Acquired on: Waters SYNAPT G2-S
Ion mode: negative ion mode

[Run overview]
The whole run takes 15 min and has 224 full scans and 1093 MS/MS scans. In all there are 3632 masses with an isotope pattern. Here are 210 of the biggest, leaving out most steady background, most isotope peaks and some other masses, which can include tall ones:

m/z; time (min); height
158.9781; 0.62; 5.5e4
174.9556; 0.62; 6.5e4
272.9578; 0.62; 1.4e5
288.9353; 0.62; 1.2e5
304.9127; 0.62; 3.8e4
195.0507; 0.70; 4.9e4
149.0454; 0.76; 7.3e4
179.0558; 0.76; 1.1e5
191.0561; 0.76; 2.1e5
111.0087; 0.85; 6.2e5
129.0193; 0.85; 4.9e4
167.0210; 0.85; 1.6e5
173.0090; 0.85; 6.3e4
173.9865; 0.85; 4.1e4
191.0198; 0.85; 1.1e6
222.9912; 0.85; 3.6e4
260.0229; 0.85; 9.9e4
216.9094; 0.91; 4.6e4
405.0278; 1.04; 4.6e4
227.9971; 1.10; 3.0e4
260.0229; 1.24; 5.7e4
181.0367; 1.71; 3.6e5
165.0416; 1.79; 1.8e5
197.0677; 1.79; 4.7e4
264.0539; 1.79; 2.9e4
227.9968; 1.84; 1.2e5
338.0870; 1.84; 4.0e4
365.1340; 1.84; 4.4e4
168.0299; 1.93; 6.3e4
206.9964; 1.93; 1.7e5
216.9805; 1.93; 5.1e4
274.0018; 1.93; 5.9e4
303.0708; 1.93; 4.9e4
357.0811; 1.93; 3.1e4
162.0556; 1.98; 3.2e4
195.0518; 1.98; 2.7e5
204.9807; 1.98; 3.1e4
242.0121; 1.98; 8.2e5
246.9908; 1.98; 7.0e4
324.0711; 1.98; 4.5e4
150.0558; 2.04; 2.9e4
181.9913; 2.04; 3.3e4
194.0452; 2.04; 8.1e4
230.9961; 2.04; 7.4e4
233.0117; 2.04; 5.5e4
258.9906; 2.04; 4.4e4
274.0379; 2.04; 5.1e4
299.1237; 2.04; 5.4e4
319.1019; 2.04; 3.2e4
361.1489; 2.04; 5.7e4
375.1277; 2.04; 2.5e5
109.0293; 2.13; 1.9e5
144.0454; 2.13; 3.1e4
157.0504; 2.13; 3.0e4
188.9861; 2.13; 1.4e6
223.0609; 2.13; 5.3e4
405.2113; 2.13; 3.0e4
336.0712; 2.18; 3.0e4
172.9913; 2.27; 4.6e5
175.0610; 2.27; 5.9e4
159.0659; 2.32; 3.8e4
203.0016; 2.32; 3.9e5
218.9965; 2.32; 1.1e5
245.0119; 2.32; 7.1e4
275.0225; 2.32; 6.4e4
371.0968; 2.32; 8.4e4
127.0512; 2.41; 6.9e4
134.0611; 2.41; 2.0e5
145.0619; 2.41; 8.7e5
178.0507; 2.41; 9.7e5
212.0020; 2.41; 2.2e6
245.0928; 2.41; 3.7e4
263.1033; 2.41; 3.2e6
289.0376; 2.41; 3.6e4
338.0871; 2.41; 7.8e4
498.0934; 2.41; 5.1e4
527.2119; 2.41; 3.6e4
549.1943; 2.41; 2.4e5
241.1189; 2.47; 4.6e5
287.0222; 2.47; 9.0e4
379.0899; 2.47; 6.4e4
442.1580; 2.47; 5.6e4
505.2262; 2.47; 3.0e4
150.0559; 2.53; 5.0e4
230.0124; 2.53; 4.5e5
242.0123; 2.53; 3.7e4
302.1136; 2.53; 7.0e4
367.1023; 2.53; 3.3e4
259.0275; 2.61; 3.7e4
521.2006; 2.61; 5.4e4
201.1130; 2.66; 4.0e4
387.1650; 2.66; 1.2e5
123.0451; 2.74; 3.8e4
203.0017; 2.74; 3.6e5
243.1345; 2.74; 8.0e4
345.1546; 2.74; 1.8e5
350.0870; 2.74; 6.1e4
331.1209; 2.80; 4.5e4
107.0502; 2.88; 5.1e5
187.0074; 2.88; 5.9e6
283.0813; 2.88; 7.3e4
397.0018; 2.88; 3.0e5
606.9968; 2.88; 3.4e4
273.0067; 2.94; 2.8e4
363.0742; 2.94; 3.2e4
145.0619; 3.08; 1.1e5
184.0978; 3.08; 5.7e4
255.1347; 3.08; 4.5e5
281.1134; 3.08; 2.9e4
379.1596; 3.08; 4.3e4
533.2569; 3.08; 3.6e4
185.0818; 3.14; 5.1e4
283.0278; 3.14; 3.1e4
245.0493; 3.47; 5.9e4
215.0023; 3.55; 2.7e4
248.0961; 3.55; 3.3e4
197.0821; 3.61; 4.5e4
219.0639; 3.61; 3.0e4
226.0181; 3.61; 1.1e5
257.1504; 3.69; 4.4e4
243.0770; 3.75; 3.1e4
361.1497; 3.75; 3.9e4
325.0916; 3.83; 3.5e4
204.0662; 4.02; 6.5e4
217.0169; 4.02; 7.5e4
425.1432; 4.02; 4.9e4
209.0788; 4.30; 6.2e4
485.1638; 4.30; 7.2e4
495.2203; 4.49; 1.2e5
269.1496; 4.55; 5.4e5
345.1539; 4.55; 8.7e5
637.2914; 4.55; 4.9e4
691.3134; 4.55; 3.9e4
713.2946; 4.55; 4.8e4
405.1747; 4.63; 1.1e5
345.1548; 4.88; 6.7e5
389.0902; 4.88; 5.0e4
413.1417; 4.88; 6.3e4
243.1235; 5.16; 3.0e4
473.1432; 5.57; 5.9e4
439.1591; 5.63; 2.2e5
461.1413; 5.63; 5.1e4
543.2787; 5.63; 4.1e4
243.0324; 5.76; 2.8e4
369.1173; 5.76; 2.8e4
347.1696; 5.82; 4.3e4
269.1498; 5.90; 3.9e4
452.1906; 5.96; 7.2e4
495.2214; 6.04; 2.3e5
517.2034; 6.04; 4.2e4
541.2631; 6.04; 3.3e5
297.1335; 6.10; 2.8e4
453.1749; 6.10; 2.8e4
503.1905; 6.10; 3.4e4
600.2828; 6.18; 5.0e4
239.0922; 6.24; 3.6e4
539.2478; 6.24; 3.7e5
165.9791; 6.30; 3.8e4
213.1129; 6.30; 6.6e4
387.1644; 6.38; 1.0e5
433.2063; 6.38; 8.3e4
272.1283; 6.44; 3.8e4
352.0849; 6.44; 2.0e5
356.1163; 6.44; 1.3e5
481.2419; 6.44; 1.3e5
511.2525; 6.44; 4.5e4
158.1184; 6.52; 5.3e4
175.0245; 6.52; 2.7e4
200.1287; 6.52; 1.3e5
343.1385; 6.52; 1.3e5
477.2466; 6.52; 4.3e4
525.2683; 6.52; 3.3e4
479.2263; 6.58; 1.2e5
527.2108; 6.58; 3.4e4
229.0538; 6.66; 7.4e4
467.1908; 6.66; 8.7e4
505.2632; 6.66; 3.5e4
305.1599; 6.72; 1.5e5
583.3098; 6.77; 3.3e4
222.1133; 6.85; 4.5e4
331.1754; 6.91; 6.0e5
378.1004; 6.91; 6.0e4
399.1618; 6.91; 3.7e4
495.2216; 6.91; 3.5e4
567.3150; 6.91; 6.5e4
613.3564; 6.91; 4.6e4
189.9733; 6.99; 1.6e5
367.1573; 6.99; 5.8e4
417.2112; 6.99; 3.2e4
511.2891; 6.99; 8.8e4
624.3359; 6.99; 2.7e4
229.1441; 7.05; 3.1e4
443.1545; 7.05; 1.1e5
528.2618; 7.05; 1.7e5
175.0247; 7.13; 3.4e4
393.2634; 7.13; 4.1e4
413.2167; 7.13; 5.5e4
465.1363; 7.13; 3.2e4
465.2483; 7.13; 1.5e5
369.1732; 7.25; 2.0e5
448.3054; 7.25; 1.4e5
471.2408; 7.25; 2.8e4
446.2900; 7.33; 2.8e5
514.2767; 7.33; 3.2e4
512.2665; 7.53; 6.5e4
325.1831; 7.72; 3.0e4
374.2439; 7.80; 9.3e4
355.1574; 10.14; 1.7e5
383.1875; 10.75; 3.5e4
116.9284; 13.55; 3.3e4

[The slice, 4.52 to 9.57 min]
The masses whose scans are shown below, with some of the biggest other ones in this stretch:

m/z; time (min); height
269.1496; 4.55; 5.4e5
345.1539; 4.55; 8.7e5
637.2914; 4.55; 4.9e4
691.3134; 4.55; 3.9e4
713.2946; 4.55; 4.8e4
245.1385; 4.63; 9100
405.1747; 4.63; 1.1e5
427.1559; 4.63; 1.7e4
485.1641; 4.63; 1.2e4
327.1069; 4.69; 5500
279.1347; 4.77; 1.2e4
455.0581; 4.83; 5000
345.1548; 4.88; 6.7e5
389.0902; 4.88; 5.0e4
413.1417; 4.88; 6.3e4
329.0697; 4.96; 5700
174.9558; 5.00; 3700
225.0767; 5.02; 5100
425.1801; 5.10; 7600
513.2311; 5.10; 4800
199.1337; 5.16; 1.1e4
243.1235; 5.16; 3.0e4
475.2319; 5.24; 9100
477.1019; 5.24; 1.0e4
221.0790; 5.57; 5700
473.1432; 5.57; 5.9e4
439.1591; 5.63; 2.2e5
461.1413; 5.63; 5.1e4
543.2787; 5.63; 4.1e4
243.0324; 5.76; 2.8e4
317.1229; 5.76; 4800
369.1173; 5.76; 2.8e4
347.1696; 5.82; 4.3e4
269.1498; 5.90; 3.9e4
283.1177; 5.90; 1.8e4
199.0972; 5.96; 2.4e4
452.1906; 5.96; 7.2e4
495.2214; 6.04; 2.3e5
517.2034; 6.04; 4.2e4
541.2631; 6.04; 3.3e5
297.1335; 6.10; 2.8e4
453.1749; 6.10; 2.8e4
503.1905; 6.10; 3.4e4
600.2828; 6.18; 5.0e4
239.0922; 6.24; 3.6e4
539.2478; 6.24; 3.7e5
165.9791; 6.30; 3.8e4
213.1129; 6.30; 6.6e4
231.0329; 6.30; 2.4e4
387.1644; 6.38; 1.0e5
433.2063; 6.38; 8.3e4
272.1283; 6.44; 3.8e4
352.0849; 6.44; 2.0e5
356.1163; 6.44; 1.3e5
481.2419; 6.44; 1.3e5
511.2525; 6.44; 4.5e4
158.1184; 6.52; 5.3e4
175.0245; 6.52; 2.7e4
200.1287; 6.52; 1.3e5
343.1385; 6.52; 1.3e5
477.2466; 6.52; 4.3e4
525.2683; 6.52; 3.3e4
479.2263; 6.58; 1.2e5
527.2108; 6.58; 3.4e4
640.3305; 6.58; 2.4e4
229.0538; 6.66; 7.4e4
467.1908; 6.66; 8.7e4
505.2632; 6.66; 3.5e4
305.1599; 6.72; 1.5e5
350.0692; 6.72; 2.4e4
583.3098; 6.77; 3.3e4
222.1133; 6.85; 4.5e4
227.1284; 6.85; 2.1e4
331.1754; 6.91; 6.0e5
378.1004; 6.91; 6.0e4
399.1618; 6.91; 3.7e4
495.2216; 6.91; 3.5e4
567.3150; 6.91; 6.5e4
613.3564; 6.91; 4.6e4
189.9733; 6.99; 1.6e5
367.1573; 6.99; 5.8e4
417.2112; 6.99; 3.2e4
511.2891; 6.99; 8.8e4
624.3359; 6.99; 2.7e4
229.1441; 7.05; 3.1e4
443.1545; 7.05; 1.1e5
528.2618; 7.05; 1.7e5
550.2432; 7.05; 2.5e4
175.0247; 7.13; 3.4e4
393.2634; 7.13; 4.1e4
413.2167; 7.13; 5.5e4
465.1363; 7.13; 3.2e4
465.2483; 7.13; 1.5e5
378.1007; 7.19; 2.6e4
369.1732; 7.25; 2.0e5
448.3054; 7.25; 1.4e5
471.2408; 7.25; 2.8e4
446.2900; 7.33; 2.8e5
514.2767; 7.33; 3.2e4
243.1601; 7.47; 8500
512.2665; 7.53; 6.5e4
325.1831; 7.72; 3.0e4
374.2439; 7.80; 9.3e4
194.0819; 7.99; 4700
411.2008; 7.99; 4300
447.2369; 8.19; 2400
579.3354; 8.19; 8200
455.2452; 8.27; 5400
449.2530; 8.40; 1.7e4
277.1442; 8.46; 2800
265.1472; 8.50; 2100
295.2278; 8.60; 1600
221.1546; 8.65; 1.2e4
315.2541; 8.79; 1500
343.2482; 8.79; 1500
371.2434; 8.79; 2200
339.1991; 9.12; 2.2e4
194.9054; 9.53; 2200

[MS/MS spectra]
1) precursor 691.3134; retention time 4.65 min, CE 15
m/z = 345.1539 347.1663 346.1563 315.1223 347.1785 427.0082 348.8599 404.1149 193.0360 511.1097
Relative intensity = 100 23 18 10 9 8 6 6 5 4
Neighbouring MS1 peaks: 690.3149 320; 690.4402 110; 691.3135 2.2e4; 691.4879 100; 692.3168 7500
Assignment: The ion at 345.1539 would be the monomer if this is a proton-bound dimer. Formula candidates: C39H47O11-, score 0.22; C32H51O16-, score 0.11. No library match.

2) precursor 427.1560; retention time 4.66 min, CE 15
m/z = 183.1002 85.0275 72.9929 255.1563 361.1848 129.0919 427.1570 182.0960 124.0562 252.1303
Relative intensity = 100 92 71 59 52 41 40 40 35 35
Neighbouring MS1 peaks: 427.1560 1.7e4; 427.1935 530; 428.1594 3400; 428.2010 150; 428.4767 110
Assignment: Ion formula probably C18H28NaO10-. Another ion of the same compound would help confirm this. Confidence 0.78.
Annotated peaks:
72.9929 = C2HO3-
85.0275 = C2H6NaO2-
129.0919 = C7H13O2-
183.1002 = C8H16NaO3-
255.1563 = C12H24NaO4-
427.1570 = C18H28NaO10- precursor

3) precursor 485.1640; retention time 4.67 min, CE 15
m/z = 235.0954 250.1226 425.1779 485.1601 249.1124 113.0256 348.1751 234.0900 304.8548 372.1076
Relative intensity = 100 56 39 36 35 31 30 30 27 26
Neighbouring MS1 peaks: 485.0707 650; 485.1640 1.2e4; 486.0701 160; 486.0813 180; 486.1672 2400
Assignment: Ion formula probably C22H29O12-. This scan alone may not settle the call.

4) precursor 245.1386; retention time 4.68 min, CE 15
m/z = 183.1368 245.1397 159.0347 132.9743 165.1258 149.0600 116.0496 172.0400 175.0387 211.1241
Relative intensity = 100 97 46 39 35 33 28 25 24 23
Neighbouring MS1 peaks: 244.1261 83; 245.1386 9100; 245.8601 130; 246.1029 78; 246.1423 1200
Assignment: Ion formula probably C12H21O5-. Some main peaks are unassigned, so the spectrum may be mixed.

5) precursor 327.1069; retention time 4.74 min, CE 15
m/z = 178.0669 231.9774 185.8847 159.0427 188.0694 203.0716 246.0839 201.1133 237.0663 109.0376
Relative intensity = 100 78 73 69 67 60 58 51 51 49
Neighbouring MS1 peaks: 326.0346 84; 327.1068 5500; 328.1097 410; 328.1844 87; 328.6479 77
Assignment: Ion formula probably C15H19O8-. This scan alone may not settle the call. Some main peaks are unassigned, so the spectrum may be mixed.

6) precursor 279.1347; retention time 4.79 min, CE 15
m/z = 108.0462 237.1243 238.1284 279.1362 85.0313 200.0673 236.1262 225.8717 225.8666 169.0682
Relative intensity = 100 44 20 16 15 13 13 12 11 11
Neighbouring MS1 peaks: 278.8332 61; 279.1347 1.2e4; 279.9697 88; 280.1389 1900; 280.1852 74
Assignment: Ion formula probably C14H19N2O4-. Confidence 0.54.
Annotated peaks:
108.0462 = C6H6NO-
237.1243 = C12H17N2O3-
279.1362 = C14H19N2O4- precursor

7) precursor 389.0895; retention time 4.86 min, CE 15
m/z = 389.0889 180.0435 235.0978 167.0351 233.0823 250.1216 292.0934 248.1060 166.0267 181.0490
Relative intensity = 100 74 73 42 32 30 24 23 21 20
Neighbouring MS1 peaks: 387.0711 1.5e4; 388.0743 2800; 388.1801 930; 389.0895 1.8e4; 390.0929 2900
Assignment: Likely formula C16H22O9S ([M-H]-, ion C16H21O9S-). Confidence 0.70.
Structure candidates for C16H22O9S [M-H]-, most likely first:
COc1c(O)c(C)c(CC=C(C)CCC(=O)O)c(OS(=O)(=O)O)c1OC: 0.10
not listed: 0.90
Annotated peaks:
167.0351 = C8H7O4-
233.0823 = C13H13O4-
235.0978 = C13H15O4-
389.0889 = C16H21O9S- precursor

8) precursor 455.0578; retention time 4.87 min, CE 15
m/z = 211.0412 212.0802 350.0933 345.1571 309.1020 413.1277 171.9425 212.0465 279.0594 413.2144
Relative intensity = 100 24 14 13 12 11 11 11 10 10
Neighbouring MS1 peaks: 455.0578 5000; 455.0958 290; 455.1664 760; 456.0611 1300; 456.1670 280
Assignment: No formula scored well. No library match.

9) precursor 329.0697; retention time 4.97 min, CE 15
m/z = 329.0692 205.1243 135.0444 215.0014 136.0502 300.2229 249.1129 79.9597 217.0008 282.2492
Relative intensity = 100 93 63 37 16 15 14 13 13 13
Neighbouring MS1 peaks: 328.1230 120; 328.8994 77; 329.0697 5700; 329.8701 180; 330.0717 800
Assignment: Ion formula probably C14H17O7S-. Confidence 0.54.
Annotated peaks:
135.0444 = C8H7O2-
205.1243 = C13H17O2-
215.0014 = C8H7O5S-
249.1129 = C14H17O4-
329.0692 = C14H17O7S- precursor

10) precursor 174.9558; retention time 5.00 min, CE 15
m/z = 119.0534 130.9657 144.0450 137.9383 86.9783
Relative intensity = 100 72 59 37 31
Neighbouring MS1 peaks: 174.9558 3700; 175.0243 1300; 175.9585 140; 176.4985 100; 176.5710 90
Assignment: Reads as inorganic or metal-containing ion. This scan alone may not settle the call. Confidence 0.78.

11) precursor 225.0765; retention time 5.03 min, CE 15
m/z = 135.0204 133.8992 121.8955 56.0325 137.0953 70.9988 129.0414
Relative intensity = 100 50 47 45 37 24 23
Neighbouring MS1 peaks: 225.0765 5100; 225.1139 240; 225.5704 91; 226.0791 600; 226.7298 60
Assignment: Ion formula probably C11H13O5-. This scan alone may not settle the call. Some main peaks are unassigned, so the spectrum may be mixed.

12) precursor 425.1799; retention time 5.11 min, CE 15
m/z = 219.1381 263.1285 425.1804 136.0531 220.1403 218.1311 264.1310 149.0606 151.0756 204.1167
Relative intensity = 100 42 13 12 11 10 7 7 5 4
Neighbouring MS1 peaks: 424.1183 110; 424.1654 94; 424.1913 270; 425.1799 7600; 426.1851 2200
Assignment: Likely formula C21H30O9 ([M-H]-, ion C21H29O9-). Confidence 0.78.
Structure candidates for C21H30O9 [M-H]-, most likely first:
gamma-CEHC Glc, Cc1c(OC2OC(CO)C(O)C(O)C2O)cc2c(c1C)OC(C)(CCC(=O)O)CC2: 0.44
not listed: 0.56
Annotated peaks:
149.0606 = C9H9O2-
151.0756 = C9H11O2-
219.1381 = C14H19O2-
263.1285 = C15H19O4-
425.1804 = C21H29O9- precursor

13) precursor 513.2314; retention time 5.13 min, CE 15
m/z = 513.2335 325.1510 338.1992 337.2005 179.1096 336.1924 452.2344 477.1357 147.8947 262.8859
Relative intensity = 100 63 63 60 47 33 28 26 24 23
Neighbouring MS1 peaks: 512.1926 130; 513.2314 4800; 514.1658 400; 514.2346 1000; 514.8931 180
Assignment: Precursor loses C6H8O6 to 337.2005. No formula scored well. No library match.

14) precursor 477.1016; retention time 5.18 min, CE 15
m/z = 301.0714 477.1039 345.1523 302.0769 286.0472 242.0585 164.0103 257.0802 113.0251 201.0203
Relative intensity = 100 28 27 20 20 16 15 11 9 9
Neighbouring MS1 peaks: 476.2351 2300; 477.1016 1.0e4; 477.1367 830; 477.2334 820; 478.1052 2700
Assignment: Likely formula C22H22O12 ([M-H]-, ion C22H21O12-). Confidence 0.90.
Structure candidates for C22H22O12 [M-H]-, most likely first:
Hesperetin 7-O-glucuronide, COc1ccc(C2CC(=O)c3c(O)cc(OC4OC(C(=O)O)C(O)C(O)C4O)cc3O2)cc1O: 0.10
not listed: 0.90
Annotated peaks:
113.0251 = C5H5O3-
257.0802 = C15H13O4-
301.0714 = C16H13O6-
477.1039 = C22H21O12- precursor

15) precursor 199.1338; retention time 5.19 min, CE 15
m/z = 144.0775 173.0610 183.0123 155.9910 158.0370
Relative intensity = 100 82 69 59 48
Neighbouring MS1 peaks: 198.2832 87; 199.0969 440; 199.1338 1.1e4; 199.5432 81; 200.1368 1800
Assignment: Ion formula probably C11H19O3-. Some main peaks are unassigned, so the spectrum may be mixed.

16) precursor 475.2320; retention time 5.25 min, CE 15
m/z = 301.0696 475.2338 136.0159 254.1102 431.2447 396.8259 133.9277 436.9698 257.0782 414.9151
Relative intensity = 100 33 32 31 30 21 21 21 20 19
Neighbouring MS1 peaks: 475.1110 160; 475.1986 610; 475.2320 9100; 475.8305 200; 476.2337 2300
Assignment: Precursor loses CO2 to 431.2447. No formula scored well. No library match.

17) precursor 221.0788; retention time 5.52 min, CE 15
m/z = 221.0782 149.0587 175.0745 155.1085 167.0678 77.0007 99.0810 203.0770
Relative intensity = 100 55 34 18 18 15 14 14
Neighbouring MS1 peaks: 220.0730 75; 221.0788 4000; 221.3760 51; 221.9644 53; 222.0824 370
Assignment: The ion is C10H14NaO4-. Another ion of the same compound would help confirm this. Confidence 0.95.
Annotated peaks:
77.0007 = C3H2NaO-
99.0810 = C6H11O-
149.0587 = C7H10NaO2-
167.0678 = C7H12NaO3-
175.0745 = C9H12NaO2-
221.0782 = C10H14NaO4- precursor

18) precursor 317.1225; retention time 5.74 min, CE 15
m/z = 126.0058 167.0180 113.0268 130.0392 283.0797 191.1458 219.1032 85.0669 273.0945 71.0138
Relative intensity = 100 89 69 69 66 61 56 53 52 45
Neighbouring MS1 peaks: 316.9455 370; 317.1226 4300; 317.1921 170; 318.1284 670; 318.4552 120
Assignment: No formula scored well. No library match.

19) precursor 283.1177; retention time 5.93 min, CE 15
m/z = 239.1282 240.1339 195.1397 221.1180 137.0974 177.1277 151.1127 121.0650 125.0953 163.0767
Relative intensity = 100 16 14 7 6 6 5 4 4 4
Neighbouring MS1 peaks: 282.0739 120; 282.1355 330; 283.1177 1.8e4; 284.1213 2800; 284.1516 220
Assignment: Likely formula C14H20O6 ([M-H]-, ion C14H19O6-). Confidence 0.94.
Structure candidates for C14H20O6 [M-H]-, most likely first:
Cc1c(CCCC(C)O)oc(CCC(=O)O)c1C(=O)O: 0.18
CC1OC1C1(C(=O)O)CCCCC1(C(=O)O)C1OC1C: 0.05
not listed: 0.77
Annotated peaks:
121.0650 = C8H9O-
137.0974 = C9H13O-
151.1127 = C10H15O-
177.1277 = C12H17O-
195.1397 = C12H19O2-
221.1180 = C13H17O3-
239.1282 = C13H19O4-

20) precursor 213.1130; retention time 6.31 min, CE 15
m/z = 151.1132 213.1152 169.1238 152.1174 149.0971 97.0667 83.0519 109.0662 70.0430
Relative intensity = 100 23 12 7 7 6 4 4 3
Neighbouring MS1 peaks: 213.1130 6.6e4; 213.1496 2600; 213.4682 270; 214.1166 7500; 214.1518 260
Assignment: Likely formula C11H18O4 ([M-H]-, ion C11H17O4-). Confidence 0.93.
Annotated peaks:
97.0667 = C6H9O-
149.0971 = C10H13O-
151.1132 = C10H15O-
169.1238 = C10H17O2-
213.1152 = C11H17O4- precursor

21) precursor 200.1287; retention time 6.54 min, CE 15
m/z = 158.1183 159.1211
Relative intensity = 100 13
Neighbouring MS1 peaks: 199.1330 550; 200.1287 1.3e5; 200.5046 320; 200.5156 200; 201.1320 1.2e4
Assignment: Likely formula C10H19NO3 ([M-H]-, ion C10H18NO3-). Confidence 0.99.
Structure candidates for C10H19NO3 [M-H]-, most likely first:
N-Acetylaminooctanoic acid, CCCCCCC(NC(C)=O)C(=O)O: 0.15
2-acetamido-6-methylheptanoic acid, CC(=O)NC(CCCC(C)C)C(=O)O: 0.03
not listed: 0.82
Annotated peaks:
158.1183 = C8H16NO2-

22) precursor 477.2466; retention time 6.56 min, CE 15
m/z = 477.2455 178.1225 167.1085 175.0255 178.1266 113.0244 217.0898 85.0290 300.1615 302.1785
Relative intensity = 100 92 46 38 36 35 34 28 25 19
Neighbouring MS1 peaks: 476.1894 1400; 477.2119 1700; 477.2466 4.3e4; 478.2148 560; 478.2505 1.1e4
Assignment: No formula scored well. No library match.

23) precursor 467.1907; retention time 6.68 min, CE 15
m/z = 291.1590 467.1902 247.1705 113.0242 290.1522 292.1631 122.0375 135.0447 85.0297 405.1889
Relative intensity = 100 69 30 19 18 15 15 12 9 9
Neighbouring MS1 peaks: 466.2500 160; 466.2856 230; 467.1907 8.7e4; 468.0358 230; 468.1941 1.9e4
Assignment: Likely formula C23H32O10 ([M-H]-, ion C23H31O10-). Confidence 0.95.
Annotated peaks:
85.0297 = C4H5O2-
113.0242 = C5H5O3-
135.0447 = C8H7O2-
247.1705 = C16H23O2-
291.1590 = C17H23O4-
405.1889 = C22H29O7-
467.1902 = C23H31O10- precursor

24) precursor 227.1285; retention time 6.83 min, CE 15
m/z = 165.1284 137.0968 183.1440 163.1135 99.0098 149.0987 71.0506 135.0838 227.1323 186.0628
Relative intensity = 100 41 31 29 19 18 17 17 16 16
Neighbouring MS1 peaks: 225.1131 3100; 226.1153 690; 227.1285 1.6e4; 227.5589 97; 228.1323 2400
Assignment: Likely formula C12H20O4 ([M-H]-, ion C12H19O4-). Confidence 0.91.
Annotated peaks:
71.0506 = C4H7O-
99.0098 = C4H3O3-
137.0968 = C9H13O-
149.0987 = C10H13O-
163.1135 = C11H15O-
165.1284 = C11H17O-

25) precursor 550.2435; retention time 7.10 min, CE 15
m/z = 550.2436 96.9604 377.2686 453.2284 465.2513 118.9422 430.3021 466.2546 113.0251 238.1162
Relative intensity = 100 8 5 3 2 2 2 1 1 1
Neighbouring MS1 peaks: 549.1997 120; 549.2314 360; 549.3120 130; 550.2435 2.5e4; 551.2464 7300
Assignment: Likely formula C26H43NO8S ([M+Na-2H]-, ion C26H41NNaO8S-). Confidence 0.93. Class: Steroids and steroid derivatives. Another ion of the same compound would help confirm this.
Annotated peaks:
96.9604 = HO4S-
113.0251 = C5H5O3-
550.2436 = C26H41NNaO8S- precursor

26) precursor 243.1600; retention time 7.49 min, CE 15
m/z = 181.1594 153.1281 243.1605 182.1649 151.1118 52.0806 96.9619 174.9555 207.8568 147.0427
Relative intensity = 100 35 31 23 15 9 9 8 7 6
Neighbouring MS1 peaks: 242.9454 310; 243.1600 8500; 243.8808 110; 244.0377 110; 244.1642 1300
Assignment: Likely formula C13H24O4 ([M-H]-, ion C13H23O4-). Confidence 0.97.
Structure candidates for C13H24O4 [M-H]-, most likely first:
Brassylic acid, O=C(O)CCCCCCCCCCCC(=O)O: 0.12
not listed: 0.88
Annotated peaks:
151.1118 = C10H15O-
153.1281 = C10H17O-
181.1594 = C12H21O-
243.1605 = C13H23O4- precursor

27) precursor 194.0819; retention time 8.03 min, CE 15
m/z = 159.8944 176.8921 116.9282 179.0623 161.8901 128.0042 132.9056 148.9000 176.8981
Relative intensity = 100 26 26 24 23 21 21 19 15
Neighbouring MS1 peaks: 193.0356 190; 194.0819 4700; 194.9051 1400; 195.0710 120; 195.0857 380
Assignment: The ion is C10H12NO3-. This scan alone may not settle the call. Some main peaks are unassigned, so the spectrum may be mixed.

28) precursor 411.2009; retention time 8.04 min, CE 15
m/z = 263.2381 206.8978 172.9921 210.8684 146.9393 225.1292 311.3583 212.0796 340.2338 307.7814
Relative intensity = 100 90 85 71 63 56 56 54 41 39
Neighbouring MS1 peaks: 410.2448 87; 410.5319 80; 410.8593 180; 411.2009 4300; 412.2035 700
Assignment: Ion formula probably C21H31O8-. This scan alone may not settle the call. Some main peaks are unassigned, so the spectrum may be mixed.

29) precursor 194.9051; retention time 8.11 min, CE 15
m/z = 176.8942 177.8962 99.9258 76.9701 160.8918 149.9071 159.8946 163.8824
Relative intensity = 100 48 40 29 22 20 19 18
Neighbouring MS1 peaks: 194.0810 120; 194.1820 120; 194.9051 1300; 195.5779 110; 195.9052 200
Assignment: Reads as inorganic or metal-containing ion. Confidence 0.80.

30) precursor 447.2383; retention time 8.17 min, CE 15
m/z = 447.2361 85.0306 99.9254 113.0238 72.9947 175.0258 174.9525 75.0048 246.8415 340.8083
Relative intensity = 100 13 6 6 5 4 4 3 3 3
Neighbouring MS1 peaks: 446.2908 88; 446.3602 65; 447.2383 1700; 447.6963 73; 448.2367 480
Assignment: Likely formula C25H36O7 ([M-H]-, ion C25H35O7-).

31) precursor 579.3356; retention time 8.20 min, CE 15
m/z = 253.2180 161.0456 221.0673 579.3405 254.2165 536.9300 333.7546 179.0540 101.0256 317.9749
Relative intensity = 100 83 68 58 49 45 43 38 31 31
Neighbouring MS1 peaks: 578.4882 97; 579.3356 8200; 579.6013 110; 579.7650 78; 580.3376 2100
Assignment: No formula scored well. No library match.

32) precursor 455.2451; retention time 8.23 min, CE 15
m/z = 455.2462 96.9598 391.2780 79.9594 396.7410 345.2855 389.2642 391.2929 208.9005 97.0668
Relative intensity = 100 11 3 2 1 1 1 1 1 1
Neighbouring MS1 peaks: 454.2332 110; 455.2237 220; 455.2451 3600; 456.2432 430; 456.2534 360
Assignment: The ion is C24H39O6S-. This scan alone may not settle the call. Confidence 0.95.
Annotated peaks:
96.9598 = HO4S-
97.0668 = C6H9O-
455.2462 = C24H39O6S- precursor

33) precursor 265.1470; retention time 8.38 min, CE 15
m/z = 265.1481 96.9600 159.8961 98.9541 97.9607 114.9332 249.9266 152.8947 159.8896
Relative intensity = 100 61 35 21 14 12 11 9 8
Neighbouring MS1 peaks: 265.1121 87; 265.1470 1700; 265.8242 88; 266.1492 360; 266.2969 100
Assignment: Ion formula probably C12H25O4S-. This scan alone may not settle the call.

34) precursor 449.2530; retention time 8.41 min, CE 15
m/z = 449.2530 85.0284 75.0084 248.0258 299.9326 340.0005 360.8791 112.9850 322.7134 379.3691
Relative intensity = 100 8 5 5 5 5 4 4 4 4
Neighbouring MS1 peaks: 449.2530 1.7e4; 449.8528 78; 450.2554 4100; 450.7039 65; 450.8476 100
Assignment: Ion formula probably C25H37O7-. This scan alone may not settle the call.

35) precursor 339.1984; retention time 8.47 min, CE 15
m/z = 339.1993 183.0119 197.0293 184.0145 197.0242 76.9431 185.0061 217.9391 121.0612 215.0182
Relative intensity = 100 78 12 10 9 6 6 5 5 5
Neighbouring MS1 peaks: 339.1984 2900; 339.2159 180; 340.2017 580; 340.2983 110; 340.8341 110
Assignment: Ion formula probably C19H31O3S-. Confidence 0.57.
Structure candidates for C19H32O3S [M-H]-, most likely first:
4-tridecylbenzenesulfonic acid, CCCCCCCCCCCCCc1ccc(S(=O)(=O)O)cc1: 0.29
not listed: 0.71
Annotated peaks:
183.0119 = C8H7O3S-
197.0293 = C9H9O3S-
339.1993 = C19H31O3S- precursor

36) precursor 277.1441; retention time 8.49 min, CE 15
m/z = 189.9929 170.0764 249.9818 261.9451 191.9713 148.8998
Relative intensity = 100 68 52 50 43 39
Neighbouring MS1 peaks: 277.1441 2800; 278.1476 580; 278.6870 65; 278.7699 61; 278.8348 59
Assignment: Ion formula probably C16H21O4-. Some main peaks are unassigned, so the spectrum may be mixed.

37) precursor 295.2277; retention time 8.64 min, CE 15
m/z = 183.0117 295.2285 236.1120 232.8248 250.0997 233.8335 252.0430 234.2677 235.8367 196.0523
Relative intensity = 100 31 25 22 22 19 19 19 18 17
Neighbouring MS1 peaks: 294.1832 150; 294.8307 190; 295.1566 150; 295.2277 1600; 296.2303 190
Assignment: Ion formula probably C18H31O3-. This scan alone may not settle the call. Some main peaks are unassigned, so the spectrum may be mixed.

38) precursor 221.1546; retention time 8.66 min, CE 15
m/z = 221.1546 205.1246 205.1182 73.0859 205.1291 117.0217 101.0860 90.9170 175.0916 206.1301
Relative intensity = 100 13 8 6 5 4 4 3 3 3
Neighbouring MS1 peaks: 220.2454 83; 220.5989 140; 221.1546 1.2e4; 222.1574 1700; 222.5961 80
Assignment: Likely formula C14H22O2 ([M-H]-, ion C14H21O2-).

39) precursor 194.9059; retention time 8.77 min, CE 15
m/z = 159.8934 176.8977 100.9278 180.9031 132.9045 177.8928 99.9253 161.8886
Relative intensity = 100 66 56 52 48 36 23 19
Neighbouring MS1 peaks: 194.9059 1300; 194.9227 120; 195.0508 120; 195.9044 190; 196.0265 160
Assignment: Reads as inorganic or metal-containing ion. This scan alone may not settle the call. Confidence 0.77. The spectrum may be mixed.

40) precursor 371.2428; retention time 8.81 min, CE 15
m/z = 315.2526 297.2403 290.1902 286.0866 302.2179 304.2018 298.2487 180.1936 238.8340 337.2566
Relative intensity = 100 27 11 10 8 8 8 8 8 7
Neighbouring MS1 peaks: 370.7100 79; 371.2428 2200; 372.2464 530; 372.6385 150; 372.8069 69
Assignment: The ion is C20H35O6-. This scan alone may not settle the call. Confidence 0.91.
Annotated peaks:
315.2526 = C18H35O4-

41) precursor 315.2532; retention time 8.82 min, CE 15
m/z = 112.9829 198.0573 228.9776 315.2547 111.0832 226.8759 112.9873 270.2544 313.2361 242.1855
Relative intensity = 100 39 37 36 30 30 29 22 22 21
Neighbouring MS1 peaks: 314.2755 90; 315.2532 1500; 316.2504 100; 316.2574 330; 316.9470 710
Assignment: Ion formula probably C18H35O4-. This scan alone may not settle the call. Some main peaks are unassigned, so the spectrum may be mixed.

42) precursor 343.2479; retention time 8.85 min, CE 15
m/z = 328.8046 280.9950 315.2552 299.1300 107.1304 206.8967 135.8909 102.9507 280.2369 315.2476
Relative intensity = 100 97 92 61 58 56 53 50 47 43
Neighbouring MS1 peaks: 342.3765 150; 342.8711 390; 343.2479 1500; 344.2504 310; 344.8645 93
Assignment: Ion formula probably C19H35O5-. This scan alone may not settle the call. Some main peaks are unassigned, so the spectrum may be mixed.

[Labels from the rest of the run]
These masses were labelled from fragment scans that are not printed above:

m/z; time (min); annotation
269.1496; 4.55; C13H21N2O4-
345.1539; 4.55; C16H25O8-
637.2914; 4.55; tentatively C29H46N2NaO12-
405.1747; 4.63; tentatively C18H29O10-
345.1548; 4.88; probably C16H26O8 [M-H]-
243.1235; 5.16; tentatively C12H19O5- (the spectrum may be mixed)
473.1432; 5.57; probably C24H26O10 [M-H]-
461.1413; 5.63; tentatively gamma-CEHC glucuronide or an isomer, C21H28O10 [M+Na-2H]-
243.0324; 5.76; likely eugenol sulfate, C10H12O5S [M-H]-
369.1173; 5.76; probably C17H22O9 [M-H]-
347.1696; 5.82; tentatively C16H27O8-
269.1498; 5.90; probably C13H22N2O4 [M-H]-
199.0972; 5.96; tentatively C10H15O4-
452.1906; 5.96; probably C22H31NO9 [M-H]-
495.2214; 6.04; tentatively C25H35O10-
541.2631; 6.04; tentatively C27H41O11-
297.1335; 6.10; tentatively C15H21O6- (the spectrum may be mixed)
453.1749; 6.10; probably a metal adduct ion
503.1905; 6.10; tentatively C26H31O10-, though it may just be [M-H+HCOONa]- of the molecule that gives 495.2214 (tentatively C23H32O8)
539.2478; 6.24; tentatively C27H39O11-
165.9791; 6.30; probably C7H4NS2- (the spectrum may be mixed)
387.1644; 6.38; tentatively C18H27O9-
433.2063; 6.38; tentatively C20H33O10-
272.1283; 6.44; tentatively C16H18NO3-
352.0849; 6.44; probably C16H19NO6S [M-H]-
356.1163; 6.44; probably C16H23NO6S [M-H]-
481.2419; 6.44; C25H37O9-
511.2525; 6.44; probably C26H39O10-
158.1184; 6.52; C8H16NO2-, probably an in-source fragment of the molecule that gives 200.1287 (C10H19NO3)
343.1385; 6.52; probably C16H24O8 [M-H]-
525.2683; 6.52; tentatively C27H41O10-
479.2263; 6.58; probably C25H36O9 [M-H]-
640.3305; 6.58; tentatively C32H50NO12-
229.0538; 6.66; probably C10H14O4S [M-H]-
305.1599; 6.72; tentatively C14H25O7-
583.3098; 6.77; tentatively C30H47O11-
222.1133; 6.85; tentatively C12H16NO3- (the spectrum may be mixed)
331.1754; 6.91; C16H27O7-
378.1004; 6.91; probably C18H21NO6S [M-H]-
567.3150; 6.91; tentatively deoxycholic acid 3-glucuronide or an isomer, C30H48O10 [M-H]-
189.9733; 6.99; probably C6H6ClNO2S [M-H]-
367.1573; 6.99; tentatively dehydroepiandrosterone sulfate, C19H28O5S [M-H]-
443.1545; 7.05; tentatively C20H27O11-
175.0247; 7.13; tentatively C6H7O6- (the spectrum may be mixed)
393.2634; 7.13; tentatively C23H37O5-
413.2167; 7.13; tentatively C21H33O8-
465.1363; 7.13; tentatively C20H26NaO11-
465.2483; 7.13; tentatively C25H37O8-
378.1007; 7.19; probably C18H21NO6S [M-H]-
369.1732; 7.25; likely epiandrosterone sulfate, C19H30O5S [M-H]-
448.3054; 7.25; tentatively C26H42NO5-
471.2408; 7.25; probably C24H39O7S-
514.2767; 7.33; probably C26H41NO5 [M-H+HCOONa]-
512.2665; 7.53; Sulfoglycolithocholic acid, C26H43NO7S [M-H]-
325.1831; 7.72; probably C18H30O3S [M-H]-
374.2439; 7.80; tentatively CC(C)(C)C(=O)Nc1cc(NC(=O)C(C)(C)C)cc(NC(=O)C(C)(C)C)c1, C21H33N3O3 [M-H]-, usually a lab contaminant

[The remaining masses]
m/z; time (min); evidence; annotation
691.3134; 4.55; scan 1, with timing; probably [2M-H]- of the molecule that gives 345.1539 (C16H26O8)
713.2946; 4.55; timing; probably [2M+Na-2H]- of the molecule that gives 345.1539 (C16H26O8)
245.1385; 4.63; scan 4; tentatively C12H21O5- (the spectrum may be mixed)
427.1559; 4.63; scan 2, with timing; probably [M-H+CH3COONa]- of the molecule that gives 405.1747 (tentatively C16H26O8)
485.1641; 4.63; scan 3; tentatively C22H29O12-
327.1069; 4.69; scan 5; tentatively C15H19O8- (the spectrum may be mixed)
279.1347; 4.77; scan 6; tentatively C14H19N2O4-
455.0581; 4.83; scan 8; unassigned
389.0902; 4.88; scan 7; probably C16H22O9S [M-H]-
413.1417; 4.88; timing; probably [M-H+HCOONa]- of the molecule that gives 345.1548 (C16H26O8)
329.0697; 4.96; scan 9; tentatively C14H17O7S-
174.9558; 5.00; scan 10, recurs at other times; probably an inorganic or metal-containing ion (perhaps background, or a peak's tail)
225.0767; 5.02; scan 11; tentatively C11H13O5- (the spectrum may be mixed)
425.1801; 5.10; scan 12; probably C21H30O9 [M-H]-
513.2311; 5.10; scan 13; unassigned
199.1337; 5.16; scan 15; tentatively C11H19O3- (the spectrum may be mixed)
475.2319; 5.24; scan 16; unassigned
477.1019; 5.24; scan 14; probably C22H22O12 [M-H]-
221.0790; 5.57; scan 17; probably C10H14NaO4-
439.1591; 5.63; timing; probably [M-H]- of the molecule that gives 461.1413 (tentatively gamma-CEHC glucuronide or an isomer)
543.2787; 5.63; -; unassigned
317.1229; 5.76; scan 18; unassigned
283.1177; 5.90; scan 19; probably C14H20O6 [M-H]-
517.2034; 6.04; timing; probably [M-H+CH3COONa]- of the molecule that gives 495.2214 (tentatively C23H32O8)
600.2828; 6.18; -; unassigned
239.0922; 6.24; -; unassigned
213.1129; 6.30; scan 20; probably C11H18O4 [M-H]-
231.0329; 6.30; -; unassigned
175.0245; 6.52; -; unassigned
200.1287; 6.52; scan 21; probably C10H19NO3 [M-H]-
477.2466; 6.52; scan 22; unassigned
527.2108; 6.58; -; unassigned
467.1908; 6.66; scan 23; probably C23H32O10 [M-H]-
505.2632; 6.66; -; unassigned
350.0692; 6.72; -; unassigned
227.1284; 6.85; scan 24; probably C12H20O4 [M-H]-
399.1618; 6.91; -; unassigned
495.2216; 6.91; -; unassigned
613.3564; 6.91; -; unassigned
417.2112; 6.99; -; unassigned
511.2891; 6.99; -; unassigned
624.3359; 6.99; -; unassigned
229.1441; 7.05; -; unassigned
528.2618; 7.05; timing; probably [M-H]- of the molecule that gives 550.2432 (C26H43NO8S)
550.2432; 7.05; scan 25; probably C26H43NO8S [M+Na-2H]-
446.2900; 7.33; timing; probably [M-H]- of the molecule that gives 514.2767 (C26H41NO5)
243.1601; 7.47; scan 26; probably C13H24O4 [M-H]-
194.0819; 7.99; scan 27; probably C10H12NO3- (the spectrum may be mixed)
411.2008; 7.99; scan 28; tentatively C21H31O8- (the spectrum may be mixed)
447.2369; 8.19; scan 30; probably C25H36O7 [M-H]-
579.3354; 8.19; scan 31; unassigned
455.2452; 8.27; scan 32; probably C24H39O6S-
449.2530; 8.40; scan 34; tentatively C25H37O7-
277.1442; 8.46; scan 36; tentatively C16H21O4- (the spectrum may be mixed)
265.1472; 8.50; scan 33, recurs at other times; tentatively C12H25O4S- (perhaps background, or a peak's tail)
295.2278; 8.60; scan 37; tentatively C18H31O3- (the spectrum may be mixed)
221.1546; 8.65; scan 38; probably C14H22O2 [M-H]-
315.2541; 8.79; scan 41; tentatively C18H35O4- (the spectrum may be mixed)
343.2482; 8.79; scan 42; tentatively C19H35O5- (the spectrum may be mixed)
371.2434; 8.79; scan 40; probably C20H35O6-
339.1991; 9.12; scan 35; tentatively C19H31O3S-
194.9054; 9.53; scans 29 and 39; probably an inorganic or metal-containing ion

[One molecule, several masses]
- At 4.55 min, 3 masses probably come from one molecule, C16H26O8: 345.1539 [M-H]-, 691.3134 [2M-H]- and 713.2946 [2M+Na-2H]-.
- At 4.63 min, 2 masses probably come from one molecule, C16H26O8: 405.1747 [M+CH3COO]- and 427.1559 [M-H+CH3COONa]-.
- At 4.88 min, 2 masses probably come from one molecule, C16H26O8: 345.1548 [M-H]- and 413.1417 [M-H+HCOONa]-.
- At 5.63 min, 2 masses probably come from one molecule, tentatively gamma-CEHC glucuronide or an isomer (C21H28O10): 461.1413 [M+Na-2H]- and 439.1591 [M-H]-.
- At 6.04 min, 2 masses probably come from one molecule, C23H32O8: 495.2214 [M+CH3COO]- and 517.2034 [M-H+CH3COONa]-.
- At 6.52 min, 2 masses probably come from one molecule, C10H19NO3: 200.1287 [M-H]- and 158.1184 fragment.
- At 7.05 min, 2 masses probably come from one molecule, C26H43NO8S: 550.2432 [M+Na-2H]- and 528.2618 [M-H]-.
- At 7.33 min, 2 masses probably come from one molecule, C26H41NO5: 514.2767 [M-H+HCOONa]- and 446.2900 [M-H]-.